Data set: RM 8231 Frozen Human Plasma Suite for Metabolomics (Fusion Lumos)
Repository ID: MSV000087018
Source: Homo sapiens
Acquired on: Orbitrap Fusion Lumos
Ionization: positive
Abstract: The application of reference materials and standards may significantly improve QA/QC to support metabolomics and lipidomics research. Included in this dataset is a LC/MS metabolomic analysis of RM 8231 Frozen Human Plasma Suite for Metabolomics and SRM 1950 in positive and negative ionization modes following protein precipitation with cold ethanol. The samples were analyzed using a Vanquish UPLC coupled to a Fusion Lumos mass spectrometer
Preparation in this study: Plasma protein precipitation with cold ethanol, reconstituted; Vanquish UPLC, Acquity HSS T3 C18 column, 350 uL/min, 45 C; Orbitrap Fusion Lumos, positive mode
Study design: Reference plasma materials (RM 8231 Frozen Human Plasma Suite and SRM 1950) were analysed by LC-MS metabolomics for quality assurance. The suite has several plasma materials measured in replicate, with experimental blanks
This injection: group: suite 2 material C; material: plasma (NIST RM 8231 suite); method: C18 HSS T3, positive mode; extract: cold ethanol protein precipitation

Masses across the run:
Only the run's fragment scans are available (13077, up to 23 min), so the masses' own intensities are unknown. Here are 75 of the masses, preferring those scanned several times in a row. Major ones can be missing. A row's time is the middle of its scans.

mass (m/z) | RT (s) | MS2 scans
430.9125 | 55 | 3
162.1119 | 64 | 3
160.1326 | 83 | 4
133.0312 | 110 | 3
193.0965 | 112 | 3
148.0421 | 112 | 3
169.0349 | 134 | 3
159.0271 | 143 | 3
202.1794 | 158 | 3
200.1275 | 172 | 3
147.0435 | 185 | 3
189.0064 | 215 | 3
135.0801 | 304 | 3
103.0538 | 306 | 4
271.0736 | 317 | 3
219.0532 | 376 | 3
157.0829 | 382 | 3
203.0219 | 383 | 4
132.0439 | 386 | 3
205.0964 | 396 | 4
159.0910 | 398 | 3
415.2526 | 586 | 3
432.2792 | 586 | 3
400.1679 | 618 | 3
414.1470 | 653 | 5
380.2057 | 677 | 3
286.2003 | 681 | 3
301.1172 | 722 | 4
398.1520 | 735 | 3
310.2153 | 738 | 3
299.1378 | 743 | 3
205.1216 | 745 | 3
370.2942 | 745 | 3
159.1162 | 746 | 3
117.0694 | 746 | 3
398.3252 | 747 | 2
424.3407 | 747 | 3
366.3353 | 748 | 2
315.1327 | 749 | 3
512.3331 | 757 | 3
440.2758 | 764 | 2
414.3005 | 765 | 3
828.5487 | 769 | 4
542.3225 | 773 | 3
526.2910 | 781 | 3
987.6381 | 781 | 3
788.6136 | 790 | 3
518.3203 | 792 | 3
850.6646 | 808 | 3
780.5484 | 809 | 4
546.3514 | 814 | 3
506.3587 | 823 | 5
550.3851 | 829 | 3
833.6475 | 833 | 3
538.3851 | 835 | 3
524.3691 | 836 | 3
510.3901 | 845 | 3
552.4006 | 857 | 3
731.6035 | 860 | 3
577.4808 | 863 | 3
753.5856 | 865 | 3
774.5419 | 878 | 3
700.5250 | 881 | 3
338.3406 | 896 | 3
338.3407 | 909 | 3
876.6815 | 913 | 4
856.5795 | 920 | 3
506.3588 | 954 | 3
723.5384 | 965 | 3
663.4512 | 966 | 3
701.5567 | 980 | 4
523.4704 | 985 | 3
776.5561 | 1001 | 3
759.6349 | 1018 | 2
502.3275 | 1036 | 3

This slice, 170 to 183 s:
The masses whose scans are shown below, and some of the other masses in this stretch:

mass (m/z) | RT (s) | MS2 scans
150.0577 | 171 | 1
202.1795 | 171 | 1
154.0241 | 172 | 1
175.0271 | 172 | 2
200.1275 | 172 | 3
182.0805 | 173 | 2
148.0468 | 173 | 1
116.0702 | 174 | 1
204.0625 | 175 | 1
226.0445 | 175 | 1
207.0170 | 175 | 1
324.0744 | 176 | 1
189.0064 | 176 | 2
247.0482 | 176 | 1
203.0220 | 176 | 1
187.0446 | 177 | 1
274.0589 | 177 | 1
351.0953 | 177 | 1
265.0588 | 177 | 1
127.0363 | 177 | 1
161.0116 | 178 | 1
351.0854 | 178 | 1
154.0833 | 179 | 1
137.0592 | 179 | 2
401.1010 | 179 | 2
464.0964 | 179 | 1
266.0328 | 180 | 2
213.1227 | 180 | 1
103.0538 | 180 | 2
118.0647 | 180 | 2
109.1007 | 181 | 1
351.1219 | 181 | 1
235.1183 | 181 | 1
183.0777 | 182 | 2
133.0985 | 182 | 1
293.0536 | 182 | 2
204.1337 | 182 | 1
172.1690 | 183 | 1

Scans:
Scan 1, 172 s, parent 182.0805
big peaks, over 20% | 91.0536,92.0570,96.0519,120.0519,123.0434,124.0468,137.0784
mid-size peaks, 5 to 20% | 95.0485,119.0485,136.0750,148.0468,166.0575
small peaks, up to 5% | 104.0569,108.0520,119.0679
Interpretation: Composition C9H12NO3+; not identified further. Some main peaks are unassigned, so the spectrum may be mixed.

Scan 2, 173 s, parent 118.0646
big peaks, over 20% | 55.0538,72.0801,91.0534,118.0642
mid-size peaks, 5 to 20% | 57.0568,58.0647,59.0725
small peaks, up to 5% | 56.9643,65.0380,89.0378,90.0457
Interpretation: Best ion formula, uncertain: C8H8N+.

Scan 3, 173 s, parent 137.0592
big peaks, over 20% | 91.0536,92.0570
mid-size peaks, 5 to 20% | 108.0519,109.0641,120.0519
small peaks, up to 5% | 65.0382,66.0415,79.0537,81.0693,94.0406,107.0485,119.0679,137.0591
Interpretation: C8H9O2+; most likely C8H8O2 as [M+H]+. No structure assigned. Some main peaks are unassigned, so the spectrum may be mixed.

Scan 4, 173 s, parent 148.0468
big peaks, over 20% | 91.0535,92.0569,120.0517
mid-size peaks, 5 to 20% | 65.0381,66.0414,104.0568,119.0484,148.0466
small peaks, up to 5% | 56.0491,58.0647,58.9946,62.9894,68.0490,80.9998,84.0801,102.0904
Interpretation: Composition C9H7O2+; not identified further. The selected precursor is its M+1 isotope peak.

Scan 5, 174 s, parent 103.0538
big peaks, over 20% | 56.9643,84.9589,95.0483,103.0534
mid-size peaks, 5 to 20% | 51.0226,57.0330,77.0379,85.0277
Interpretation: Composition C8H7+; not identified further. May be an in-source fragment. Some main peaks are unassigned, so the spectrum may be mixed.

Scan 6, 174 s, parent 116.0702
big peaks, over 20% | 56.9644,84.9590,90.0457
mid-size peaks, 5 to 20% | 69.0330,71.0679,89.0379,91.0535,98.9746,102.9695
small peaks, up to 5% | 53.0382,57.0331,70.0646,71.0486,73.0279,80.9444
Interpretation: Composition C5H10NO2+; not identified further. A better scan would help confirm this. Some main peaks are unassigned, so the spectrum may be mixed.

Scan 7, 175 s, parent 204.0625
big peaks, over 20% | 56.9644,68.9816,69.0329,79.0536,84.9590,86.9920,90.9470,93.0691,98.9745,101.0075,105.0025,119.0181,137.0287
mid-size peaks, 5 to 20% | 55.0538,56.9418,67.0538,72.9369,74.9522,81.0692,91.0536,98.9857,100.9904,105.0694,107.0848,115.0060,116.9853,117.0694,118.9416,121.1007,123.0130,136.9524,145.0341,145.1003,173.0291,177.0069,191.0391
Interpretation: Best ion formula, uncertain: C9H11NNaO3+. This ion alone may not settle the call. Some main peaks are unassigned, so the spectrum may be mixed.

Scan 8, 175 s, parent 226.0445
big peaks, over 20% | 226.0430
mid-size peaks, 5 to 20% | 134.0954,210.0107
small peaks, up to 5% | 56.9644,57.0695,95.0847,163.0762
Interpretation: No annotation.

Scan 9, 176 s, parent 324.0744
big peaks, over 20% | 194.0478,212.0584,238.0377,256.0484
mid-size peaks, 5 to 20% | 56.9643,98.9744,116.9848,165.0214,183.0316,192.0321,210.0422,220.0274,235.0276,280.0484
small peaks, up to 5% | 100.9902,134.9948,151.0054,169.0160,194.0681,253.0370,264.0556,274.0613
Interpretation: Likely metal adduct ion.

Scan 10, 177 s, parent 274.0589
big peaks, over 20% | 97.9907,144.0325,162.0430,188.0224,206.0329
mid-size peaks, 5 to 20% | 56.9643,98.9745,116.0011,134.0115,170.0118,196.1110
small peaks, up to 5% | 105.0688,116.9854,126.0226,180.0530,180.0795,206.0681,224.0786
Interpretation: Reads as calcium adduct ion (CaC9H16NO6+).

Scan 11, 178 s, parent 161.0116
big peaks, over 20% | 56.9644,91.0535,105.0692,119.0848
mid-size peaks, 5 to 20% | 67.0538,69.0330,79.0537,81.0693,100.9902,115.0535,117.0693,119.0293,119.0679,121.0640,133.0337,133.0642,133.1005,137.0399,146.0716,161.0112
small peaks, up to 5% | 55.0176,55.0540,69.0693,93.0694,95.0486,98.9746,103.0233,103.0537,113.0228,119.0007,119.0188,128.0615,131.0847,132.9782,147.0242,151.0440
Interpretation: Neutral losses: C2H4O2 to 100.9902. Low-mass fragments fit 69.0330 C4H5O+.

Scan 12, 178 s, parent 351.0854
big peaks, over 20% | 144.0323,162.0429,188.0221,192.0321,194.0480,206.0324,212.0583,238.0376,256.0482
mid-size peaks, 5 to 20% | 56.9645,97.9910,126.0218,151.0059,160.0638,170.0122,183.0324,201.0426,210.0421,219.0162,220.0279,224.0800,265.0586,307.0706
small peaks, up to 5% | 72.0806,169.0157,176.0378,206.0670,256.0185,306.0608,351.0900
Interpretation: Likely metal adduct ion.

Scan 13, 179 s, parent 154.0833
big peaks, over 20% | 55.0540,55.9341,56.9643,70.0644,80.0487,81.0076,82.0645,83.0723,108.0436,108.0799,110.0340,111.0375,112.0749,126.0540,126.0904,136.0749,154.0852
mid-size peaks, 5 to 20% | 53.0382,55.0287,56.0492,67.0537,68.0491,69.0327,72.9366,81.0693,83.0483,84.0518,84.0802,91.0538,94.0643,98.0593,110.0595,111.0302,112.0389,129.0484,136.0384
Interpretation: Low-mass fragments fit 126.0904 C7H12NO+, 126.0540 C6H8NO2+, 112.0749 C6H10NO+, 110.0595 C6H8NO+, 110.0340 C4H4N3O+, 108.0436 C6H6NO+, 98.0593 C5H8NO+, 84.0802 C5H10N+, 82.0645 C5H8N+, 80.0487 C5H6N+, 70.0644 C4H8N+, 56.0492 C3H6N+, 55.0540 C4H7+.

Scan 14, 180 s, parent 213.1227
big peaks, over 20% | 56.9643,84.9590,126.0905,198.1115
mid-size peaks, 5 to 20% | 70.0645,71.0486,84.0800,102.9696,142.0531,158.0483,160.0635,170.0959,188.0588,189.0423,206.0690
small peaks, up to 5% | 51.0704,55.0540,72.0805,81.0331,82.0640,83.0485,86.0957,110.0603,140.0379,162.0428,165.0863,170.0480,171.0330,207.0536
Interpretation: Best ion formula, uncertain: C10H17N2O3+. Some main peaks are unassigned, so the spectrum may be mixed.

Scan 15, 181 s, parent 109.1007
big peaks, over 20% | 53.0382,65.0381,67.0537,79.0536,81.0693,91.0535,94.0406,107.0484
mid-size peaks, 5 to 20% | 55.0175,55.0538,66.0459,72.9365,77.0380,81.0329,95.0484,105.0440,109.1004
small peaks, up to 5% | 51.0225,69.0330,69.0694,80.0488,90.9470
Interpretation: Composition C8H13+; not identified further. May be an in-source fragment.
Fragment ions: 53.0382: C4H5+ (loss of C4H8); 55.0538: C4H7+ (loss of C4H6); 65.0381: C5H5+ (loss of C3H8); 67.0537: C5H7+ (loss of C3H6); 79.0536: C6H7+ (loss of C2H6); 81.0693: C6H9+ (loss of C2H4); 109.1004: C8H13+ (precursor)

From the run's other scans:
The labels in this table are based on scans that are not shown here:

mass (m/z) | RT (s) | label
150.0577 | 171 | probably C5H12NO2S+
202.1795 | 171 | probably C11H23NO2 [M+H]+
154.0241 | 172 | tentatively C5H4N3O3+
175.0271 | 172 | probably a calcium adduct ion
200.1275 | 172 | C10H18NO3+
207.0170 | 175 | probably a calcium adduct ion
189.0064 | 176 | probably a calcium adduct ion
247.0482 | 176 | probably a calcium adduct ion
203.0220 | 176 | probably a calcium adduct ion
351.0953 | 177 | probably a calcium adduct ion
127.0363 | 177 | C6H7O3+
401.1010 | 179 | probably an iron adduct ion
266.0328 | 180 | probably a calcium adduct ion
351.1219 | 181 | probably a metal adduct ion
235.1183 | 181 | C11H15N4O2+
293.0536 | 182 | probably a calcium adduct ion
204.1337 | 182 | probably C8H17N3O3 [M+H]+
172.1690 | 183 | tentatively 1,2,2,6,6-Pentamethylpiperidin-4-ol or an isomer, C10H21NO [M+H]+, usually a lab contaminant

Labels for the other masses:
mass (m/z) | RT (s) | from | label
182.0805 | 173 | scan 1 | probably C9H12NO3+ (the spectrum may be mixed)
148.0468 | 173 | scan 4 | perhaps an isotope peak of C9H7O2+
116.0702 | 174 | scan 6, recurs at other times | probably C5H10NO2+ (the spectrum may be mixed) (perhaps background, or a peak's tail)
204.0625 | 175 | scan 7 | tentatively C9H11NNaO3+ (the spectrum may be mixed)
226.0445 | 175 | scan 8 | not assigned
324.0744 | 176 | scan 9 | probably a metal adduct ion
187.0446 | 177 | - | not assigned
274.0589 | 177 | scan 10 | probably a calcium adduct ion
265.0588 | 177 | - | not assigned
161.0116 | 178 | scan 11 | not assigned
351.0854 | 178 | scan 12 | probably a metal adduct ion
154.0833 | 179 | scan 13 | not assigned
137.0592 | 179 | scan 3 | probably C8H8O2 [M+H]+ (the spectrum may be mixed)
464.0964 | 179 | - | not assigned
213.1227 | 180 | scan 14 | tentatively C10H17N2O3+ (the spectrum may be mixed)
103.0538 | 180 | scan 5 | probably C8H7+ (the spectrum may be mixed)
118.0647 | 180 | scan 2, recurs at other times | tentatively C8H8N+ (perhaps background, or a peak's tail)
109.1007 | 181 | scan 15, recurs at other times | C8H13+ (perhaps background, or a peak's tail)
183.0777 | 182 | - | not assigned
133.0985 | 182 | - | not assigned